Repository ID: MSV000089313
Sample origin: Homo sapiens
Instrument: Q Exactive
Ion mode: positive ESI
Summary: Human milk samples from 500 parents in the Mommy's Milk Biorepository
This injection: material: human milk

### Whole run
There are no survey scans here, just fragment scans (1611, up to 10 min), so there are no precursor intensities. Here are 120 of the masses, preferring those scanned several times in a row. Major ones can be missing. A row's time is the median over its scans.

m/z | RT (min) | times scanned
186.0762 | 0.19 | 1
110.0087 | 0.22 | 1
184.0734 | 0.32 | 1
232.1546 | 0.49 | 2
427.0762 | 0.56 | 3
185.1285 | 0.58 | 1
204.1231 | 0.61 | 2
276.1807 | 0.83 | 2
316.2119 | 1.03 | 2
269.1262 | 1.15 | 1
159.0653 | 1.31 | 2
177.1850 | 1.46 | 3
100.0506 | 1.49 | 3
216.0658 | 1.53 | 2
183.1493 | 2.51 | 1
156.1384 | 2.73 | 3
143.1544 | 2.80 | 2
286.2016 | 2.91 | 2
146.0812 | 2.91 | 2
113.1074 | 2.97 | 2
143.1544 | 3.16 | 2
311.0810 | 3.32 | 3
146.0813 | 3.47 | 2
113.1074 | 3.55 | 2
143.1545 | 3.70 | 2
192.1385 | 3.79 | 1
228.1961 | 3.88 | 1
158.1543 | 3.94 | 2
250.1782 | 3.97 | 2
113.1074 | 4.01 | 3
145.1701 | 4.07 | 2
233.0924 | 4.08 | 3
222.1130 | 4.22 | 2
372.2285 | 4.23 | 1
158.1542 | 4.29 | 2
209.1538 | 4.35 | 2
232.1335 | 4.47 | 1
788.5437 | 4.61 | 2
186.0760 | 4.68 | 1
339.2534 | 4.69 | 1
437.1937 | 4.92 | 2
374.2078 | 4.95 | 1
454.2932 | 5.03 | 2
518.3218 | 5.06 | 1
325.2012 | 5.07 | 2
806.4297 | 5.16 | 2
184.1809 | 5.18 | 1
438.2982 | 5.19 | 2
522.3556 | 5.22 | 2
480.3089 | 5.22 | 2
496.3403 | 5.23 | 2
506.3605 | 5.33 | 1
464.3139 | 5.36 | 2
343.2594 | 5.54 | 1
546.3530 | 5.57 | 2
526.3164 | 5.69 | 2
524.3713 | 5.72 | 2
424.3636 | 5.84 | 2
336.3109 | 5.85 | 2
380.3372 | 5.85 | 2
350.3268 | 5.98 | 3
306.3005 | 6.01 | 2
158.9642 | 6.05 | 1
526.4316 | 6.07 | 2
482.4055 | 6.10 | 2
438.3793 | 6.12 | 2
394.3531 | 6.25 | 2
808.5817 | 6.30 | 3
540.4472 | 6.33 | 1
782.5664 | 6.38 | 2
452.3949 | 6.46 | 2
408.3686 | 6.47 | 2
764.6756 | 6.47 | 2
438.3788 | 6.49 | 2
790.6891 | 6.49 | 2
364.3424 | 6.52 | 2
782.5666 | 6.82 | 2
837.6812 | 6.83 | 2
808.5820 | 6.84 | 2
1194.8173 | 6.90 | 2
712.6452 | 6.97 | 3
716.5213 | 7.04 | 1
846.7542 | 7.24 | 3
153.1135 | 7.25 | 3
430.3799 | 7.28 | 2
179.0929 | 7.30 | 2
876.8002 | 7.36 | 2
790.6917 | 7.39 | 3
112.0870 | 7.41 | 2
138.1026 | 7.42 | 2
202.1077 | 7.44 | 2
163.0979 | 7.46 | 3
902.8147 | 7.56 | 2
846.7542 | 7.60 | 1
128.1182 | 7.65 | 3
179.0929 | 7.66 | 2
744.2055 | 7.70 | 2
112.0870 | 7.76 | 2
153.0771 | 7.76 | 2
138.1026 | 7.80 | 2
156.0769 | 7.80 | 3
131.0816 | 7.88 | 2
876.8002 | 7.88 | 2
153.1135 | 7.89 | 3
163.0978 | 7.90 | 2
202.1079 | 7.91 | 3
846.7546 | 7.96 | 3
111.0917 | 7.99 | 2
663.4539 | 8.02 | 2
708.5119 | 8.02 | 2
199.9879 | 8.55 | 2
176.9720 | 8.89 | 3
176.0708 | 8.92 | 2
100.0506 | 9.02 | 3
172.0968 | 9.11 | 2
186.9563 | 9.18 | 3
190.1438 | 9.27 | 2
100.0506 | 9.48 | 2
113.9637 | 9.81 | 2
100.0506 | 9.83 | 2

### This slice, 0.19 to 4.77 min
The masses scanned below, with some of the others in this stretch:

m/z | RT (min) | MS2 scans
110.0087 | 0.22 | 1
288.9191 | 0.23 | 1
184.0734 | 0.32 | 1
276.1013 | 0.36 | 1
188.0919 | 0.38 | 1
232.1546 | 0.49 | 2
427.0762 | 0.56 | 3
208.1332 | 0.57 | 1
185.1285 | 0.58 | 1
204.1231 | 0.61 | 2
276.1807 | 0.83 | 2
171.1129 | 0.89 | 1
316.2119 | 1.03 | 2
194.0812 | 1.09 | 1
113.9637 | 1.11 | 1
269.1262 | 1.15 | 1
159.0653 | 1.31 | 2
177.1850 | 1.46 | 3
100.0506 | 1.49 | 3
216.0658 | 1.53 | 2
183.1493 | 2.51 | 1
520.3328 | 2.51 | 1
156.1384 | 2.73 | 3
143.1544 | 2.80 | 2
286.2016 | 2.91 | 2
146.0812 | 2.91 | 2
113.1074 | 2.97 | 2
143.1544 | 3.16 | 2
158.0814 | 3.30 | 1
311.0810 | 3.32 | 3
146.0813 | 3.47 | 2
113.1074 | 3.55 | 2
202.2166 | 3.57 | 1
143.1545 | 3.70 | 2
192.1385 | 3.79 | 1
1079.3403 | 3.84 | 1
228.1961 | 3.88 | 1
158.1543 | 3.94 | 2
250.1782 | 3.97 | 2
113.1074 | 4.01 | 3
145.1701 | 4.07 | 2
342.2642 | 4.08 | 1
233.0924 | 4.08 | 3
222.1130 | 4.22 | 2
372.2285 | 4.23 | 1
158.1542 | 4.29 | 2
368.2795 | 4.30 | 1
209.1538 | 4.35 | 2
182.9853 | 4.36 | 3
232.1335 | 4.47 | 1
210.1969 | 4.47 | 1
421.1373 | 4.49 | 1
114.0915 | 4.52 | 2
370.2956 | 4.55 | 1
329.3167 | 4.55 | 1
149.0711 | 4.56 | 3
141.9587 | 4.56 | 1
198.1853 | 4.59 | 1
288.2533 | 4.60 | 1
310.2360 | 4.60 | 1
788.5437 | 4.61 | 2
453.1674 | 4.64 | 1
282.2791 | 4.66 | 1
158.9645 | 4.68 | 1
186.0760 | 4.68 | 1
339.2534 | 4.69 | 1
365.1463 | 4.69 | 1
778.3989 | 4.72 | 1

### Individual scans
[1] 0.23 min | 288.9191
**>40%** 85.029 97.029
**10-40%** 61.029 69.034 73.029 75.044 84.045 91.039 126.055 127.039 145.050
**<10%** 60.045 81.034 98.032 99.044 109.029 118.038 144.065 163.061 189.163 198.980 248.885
Low-mass fragments fit 85.029 C4H5O2+, 84.045 C4H6NO+, 81.034 C5H5O+, 75.044 C3H7O2+, 73.029 C3H5O2+, 69.034 C4H5O+, 61.029 C2H5O2+. Formula: undetermined. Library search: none.

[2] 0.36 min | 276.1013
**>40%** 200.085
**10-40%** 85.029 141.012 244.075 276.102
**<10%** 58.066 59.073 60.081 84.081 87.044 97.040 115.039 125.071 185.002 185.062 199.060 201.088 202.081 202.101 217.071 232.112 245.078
Precursor loses CH4O to 244.075. Tentative formulas, best first: C10H18N3O4S+, score 0.56. Top candidate: [M+H]+ of C10H17N3O4S. Assuming C10H18N3O4S+: assigned product ions: 244.075 C9H14N3O3S+, 200.085 C8H14N3OS+, 141.012 C5H5N2OS+, 115.039 C5H7O3+, 85.029 C4H5O2+, 60.081 C3H10N+, 58.066 C3H8N+. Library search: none.

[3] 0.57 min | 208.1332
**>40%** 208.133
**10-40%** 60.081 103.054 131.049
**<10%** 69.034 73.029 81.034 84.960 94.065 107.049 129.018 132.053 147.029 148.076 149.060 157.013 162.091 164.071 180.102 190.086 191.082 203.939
Composition C12H18NO2+; not identified further. Estimated probability 1.00.
Annotated peaks: m/z 60.081 C3H10N+ loss of C9H8O2 | m/z 69.034 C4H5O+ loss of C8H13NO | m/z 73.029 C3H5O2+ loss of C9H13N | m/z 81.034 C5H5O+ loss of C7H13NO | m/z 94.065 C6H8N+ loss of C6H10O2 | m/z 103.054 C8H7+ loss of C4H11NO2 | m/z 107.049 C7H7O+ loss of C5H11NO | m/z 131.049 C9H7O+ | m/z 148.076 C9H10NO+ loss of C3H8O | m/z 149.060 C9H9O2+ loss of C3H9N | m/z 162.091 C10H12NO+ loss of C2H6O | m/z 164.071 C9H10NO2+ loss of C3H8 | m/z 180.102 C10H14NO2+ loss of C2H4 | m/z 208.133 C12H18NO2+ (precursor)
Structure candidates for C12H17NO2 [M+H]+, most likely first: Phenylalanine betaine, C[N+](C)(C)C(Cc1ccccc1)C(=O)[O-] (0.19) | not listed (0.81)

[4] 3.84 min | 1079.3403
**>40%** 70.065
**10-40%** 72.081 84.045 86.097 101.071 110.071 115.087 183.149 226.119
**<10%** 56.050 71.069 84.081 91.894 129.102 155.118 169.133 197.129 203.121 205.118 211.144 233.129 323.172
Low-mass fragments fit 169.133 C9H17N2O+, 155.118 C8H15N2O+, 115.087 C5H11N2O+, 110.071 C5H8N3+, 101.071 C4H9N2O+, 86.097 C5H12N+, 84.045 C4H6NO+, 72.081 C4H10N+, 70.065 C4H8N+. Often a marker: 86.097 (leucine or isoleucine immonium), 84.045 (glutamate or glutamine fragment), 70.065 (proline immonium); isomers are possible. Formula: undetermined. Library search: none.

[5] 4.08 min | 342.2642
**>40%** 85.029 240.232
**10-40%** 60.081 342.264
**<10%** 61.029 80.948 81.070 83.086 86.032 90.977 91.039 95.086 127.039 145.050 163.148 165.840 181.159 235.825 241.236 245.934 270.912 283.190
[M+H]+ of CAR 12:1, C19H35NO4 (rule-based lipid annotation).
Annotated peaks: m/z 60.081 C3H10N+ | m/z 81.070 C6H9+ | m/z 85.029 C4H5O2+ | m/z 91.039 C3H7O3+ | m/z 145.050 C6H9O4+ loss of C13H27N | m/z 163.148 C12H19+ loss of C7H17NO4 | m/z 240.232 C15H30NO+ loss of C4H6O3 | m/z 283.190 C16H27O4+ loss of C3H9N | m/z 342.264 C19H36NO4+ (precursor)

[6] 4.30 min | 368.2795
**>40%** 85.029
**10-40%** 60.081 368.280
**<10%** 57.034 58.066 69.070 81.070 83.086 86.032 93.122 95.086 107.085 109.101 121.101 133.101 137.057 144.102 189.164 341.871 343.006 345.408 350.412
Composition C21H38NO4+; not identified further. Estimated probability 1.00.
Annotated peaks: m/z 60.081 C3H10N+ | m/z 85.029 C4H5O2+ | m/z 95.086 C7H11+ | m/z 144.102 C7H14NO2+ | m/z 368.280 C21H38NO4+ (precursor)

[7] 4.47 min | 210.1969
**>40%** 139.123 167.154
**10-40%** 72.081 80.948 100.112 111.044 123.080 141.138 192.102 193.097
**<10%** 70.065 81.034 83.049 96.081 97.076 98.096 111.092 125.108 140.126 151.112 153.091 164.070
Ion formula probably C12H24N3+. Estimated probability 0.89.
Annotated peaks: m/z 70.065 C4H8N+ loss of C8H16N2 | m/z 72.081 C4H10N+ loss of C8H14N2 | m/z 96.081 C6H10N+ loss of C6H14N2 | m/z 97.076 C5H9N2+ loss of C7H15N | m/z 98.096 C6H12N+ loss of C6H12N2 | m/z 100.112 C6H14N+ loss of C6H10N2 | m/z 111.092 C6H11N2+ loss of C6H13N | m/z 125.108 C7H13N2+ loss of C5H11N | m/z 139.123 C8H15N2+ loss of C4H9N | m/z 141.138 C8H17N2+ loss of C4H7N | m/z 167.154 C10H19N2+ loss of C2H5N

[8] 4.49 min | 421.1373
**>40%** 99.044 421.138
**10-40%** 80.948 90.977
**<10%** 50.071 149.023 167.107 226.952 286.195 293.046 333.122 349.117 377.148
Precursor loses CO2 to 377.148. Low-mass fragments fit 167.107 C10H15O2+, 99.044 C5H7O2+. Formula: undetermined. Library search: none.

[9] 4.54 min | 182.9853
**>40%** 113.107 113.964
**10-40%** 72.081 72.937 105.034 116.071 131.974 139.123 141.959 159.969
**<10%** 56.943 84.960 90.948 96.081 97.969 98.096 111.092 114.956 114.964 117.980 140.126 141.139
Reads as inorganic or metal-containing ion. Estimated probability 0.80.

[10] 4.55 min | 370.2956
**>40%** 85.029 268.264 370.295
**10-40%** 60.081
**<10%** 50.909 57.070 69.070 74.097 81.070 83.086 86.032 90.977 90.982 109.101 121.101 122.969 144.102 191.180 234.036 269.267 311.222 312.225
acylcarnitine; CAR 14:1; C21H39NO4; [M+H]+. The chain is known only by its carbons and double bonds.
Annotated peaks: m/z 60.081 C3H10N+ | m/z 85.029 C4H5O2+ | m/z 191.180 C14H23+ loss of C7H17NO4 | m/z 268.264 C17H34NO+ loss of C4H6O3 | m/z 311.222 C18H31O4+ loss of C3H9N | m/z 370.295 C21H40NO4+ (precursor)

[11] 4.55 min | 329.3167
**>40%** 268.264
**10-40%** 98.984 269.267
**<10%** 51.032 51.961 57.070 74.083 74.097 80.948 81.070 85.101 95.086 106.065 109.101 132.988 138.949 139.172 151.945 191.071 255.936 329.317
[M+H]+ of C19H40N2O2; a weak lead is N,N-dimethyl-3-(tetradecanoylamino)propan-1-amine oxide, CCCCCCCCCCCCCC(=O)NCCC[N+](C)(C)[O-] or something close to it. Estimated probability 0.69.
Annotated peaks: m/z 95.086 C7H11+ | m/z 268.264 C17H34NO+ loss of C2H7NO | m/z 329.317 C19H41N2O2+ (precursor)

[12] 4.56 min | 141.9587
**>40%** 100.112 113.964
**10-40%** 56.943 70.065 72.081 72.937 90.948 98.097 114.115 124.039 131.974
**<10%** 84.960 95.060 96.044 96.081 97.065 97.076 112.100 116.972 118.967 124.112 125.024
Reads as inorganic or metal-containing ion. Estimated probability 0.80.

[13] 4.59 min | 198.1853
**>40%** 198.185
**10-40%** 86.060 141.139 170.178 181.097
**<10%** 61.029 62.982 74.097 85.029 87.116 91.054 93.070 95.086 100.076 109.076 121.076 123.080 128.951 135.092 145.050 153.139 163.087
Ion C12H24NO+, likely [M+H]+ of C12H23NO; structure open.

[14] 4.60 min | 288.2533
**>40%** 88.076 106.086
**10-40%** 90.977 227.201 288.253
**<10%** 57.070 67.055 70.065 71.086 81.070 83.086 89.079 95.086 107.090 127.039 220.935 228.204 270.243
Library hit: Lauryl diethanolamide; C16H33NO3; [M+H]+; CCCCCCCCCCCC(=O)N(CCO)CCO. The spectrum does not place double bonds or branches.
Annotated peaks: m/z 57.070 C4H9+ | m/z 67.055 C5H7+ | m/z 70.065 C4H8N+ | m/z 71.086 C5H11+ | m/z 81.070 C6H9+ | m/z 83.086 C6H11+ | m/z 88.076 C4H10NO+ | m/z 95.086 C7H11+ | m/z 106.086 C4H12NO2+ loss of C12H22O | m/z 227.201 C14H27O2+ loss of C2H7NO | m/z 270.243 C16H32NO2+ loss of H2O | m/z 288.253 C16H34NO3+ (precursor)

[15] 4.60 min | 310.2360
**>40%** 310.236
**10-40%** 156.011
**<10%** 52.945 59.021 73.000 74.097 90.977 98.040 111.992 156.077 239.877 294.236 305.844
Appears at about the same time as scan 14, and together they fit one molecule, C16H33NO3, as [M+H]+ there and [M+Na]+ here. So this ion is probably C16H33NNaO3+.

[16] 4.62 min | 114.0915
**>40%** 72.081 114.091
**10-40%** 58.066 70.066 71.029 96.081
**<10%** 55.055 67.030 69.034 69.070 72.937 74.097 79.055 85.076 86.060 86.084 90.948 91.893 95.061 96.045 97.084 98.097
Ion C6H12NO+, likely [M+H]+ of C6H11NO; structure open. Estimated probability 0.87.
Annotated peaks: m/z 55.055 C4H7+ loss of C2H5NO | m/z 58.066 C3H8N+ loss of C3H4O | m/z 69.034 C4H5O+ loss of C2H7N | m/z 69.070 C5H9+ loss of CH3NO | m/z 70.066 C4H8N+ loss of C2H4O | m/z 72.081 C4H10N+ loss of C2H2O | m/z 79.055 C6H7+ loss of H2O + NH3 | m/z 86.060 C4H8NO+ loss of C2H4 | m/z 96.081 C6H10N+ loss of H2O | m/z 114.091 C6H12NO+ (precursor)
Structure candidates for C6H11NO [M+H]+, most likely first: 3-iminohexan-2-one, CCCC(=N)C(C)=O (0.04) | 2-Acetylpyrrolidine, CC(=O)C1CCCN1 (0.04) | 5-iminohexan-2-one, CC(=N)CCC(C)=O (0.03) | not listed (0.89)

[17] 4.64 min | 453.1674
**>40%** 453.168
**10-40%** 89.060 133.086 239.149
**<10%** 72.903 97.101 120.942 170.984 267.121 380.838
Ion formula probably C24H30KO6+. Another ion of the same compound would help confirm this. Estimated probability 0.61.
Annotated peaks: m/z 97.101 C7H13+ | m/z 239.149 C10H23O6+ | m/z 453.168 C24H30KO6+ (precursor)

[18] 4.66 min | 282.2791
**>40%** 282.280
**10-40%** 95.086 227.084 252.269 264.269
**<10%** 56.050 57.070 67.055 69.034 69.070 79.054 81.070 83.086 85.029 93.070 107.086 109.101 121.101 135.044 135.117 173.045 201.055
Composition C18H36NO+; not identified further. Estimated probability 1.00.
Annotated peaks: m/z 56.050 C3H6N+ | m/z 57.070 C4H9+ | m/z 67.055 C5H7+ | m/z 69.034 C4H5O+ | m/z 69.070 C5H9+ | m/z 79.054 C6H7+ | m/z 81.070 C6H9+ | m/z 83.086 C6H11+ loss of C12H25NO | m/z 93.070 C7H9+ | m/z 95.086 C7H11+ loss of C11H25NO | m/z 107.086 C8H11+ | m/z 109.101 C8H13+ loss of C10H23NO | m/z 121.101 C9H13+ | m/z 135.117 C10H15+ | m/z 252.269 C17H34N+ loss of CH2O | m/z 264.269 C18H34N+ loss of H2O | m/z 282.280 C18H36NO+ (precursor)

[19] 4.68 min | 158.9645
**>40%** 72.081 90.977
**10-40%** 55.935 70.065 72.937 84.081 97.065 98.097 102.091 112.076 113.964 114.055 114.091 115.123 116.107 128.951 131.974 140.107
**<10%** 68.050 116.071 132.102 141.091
Reads as salt cluster ion. A better scan would help confirm this. Estimated probability 0.78.

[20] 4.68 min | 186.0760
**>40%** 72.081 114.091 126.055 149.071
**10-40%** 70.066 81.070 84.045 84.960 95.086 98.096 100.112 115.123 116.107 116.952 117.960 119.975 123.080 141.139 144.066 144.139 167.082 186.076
Ion formula probably C8H12NO4+.

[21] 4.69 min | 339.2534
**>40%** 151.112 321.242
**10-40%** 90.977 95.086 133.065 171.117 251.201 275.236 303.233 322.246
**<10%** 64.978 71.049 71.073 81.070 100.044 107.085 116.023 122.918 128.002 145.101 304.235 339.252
Composition C20H35O4+; not identified further. Estimated probability 0.98.
Annotated peaks: m/z 71.049 C4H7O+ | m/z 81.070 C6H9+ | m/z 95.086 C7H11+ | m/z 107.085 C8H11+ | m/z 133.065 C9H9O+ | m/z 145.101 C11H13+ | m/z 151.112 C10H15O+ loss of C10H20O3 | m/z 171.117 C13H15+ | m/z 251.201 C16H27O2+ loss of C4H8O2 | m/z 275.236 C19H31O+ loss of CH2O2 + H2O | m/z 303.233 C20H31O2+ loss of 2 H2O | m/z 321.242 C20H33O3+ loss of H2O | m/z 339.252 C20H35O4+ (precursor)

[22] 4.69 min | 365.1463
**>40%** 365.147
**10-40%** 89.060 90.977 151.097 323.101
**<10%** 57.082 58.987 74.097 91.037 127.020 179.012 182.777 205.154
Ion formula probably C19H22N2NaO4+. Another ion of the same compound would help confirm this.

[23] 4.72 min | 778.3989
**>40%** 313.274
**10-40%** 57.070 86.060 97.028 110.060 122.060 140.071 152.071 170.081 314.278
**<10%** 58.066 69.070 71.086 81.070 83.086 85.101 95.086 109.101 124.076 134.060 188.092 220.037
Low-mass fragments fit 170.081 C8H12NO3+, 152.071 C8H10NO2+, 140.071 C7H10NO2+, 124.076 C7H10NO+, 122.060 C7H8NO+, 110.060 C6H8NO+, 97.028 C5H5O2+, 95.086 C7H11+, 86.060 C4H8NO+, 83.086 C6H11+, 81.070 C6H9+, 71.086 C5H11+, 58.066 C3H8N+, 57.070 C4H9+. Formula: undetermined. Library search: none.

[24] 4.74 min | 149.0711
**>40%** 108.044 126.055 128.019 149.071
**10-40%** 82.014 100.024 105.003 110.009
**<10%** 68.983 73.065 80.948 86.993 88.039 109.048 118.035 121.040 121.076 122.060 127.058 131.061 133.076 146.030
Composition C8H9N2O+; not identified further. Some main peaks are unassigned, so the spectrum may be mixed.

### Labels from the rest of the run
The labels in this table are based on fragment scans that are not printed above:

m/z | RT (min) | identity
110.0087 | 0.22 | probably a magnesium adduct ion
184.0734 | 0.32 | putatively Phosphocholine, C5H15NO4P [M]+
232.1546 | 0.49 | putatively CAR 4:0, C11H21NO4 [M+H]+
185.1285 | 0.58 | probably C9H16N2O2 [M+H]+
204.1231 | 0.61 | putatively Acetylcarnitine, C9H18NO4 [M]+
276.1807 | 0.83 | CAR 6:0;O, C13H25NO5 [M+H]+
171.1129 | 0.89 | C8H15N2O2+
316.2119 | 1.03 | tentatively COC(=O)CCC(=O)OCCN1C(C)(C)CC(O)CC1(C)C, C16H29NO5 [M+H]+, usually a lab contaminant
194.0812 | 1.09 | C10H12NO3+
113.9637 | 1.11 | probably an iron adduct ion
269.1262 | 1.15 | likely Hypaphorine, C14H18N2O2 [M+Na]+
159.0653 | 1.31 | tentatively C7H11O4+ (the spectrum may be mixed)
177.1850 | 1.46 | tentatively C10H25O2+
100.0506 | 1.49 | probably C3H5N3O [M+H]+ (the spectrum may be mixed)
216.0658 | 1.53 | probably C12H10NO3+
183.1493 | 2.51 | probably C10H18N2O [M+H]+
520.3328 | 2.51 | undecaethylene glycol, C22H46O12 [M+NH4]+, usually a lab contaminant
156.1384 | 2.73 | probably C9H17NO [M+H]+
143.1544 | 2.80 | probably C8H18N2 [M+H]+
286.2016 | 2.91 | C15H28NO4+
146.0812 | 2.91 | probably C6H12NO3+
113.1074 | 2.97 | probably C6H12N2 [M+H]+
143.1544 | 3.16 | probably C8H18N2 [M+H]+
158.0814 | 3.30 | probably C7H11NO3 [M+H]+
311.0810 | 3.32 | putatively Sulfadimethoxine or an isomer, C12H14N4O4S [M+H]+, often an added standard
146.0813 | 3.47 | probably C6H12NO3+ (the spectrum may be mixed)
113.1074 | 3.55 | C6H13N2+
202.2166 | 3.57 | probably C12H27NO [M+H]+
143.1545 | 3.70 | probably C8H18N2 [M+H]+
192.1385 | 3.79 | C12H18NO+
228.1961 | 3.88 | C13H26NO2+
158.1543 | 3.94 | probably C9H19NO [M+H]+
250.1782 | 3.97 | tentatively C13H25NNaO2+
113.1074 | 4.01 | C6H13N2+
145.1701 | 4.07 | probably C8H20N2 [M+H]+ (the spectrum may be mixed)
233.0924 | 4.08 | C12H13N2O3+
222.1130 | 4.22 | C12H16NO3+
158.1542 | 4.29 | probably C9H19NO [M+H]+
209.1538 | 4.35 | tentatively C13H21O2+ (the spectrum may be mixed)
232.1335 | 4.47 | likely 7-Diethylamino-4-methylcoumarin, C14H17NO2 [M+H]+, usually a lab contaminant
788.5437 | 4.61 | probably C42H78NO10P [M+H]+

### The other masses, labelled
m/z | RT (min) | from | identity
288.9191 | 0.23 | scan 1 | unknown
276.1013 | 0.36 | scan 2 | unknown
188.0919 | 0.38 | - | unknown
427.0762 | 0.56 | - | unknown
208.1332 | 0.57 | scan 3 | C12H18NO2+
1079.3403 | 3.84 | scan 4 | unknown
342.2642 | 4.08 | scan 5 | CAR 12:1, C19H35NO4 [M+H]+
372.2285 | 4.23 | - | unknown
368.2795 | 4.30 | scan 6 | C21H38NO4+
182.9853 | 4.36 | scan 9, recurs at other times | probably an inorganic or metal-containing ion (perhaps background, or a peak's tail)
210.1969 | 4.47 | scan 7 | tentatively C12H24N3+
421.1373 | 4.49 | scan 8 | unknown
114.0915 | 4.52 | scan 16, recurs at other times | probably C6H11NO [M+H]+ (perhaps background, or a peak's tail)
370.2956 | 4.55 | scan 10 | CAR 14:1, C21H39NO4 [M+H]+
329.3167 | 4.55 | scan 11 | tentatively N,N-dimethyl-3-(tetradecanoylamino)propan-1-amine oxide or an isomer, C19H40N2O2 [M+H]+, usually a lab contaminant
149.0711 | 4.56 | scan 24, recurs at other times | probably C8H9N2O+ (the spectrum may be mixed) (perhaps background, or a peak's tail)
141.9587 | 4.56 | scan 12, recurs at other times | probably an inorganic or metal-containing ion (perhaps background, or a peak's tail)
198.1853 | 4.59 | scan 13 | probably C12H23NO [M+H]+
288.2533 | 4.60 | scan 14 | putatively Lauryl diethanolamide or an isomer, C16H33NO3 [M+H]+, usually a lab contaminant
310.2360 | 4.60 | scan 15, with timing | probably [M+Na]+ of the molecule that gives 288.2533 (putatively Lauryl diethanolamide or an isomer), usually a lab contaminant
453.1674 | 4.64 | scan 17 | tentatively C24H30KO6+
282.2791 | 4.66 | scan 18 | C18H36NO+
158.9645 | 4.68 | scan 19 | probably a salt cluster ion
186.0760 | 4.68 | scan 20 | tentatively C8H12NO4+
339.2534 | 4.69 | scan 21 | C20H35O4+
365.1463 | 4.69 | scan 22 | tentatively C19H22N2NaO4+
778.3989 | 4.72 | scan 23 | unknown

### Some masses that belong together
- At 4.60 min, 2 masses probably come from one molecule, putatively Lauryl diethanolamide or an isomer (C16H33NO3), usually a lab contaminant: 288.2533 [M+H]+ and 310.2360 [M+Na]+.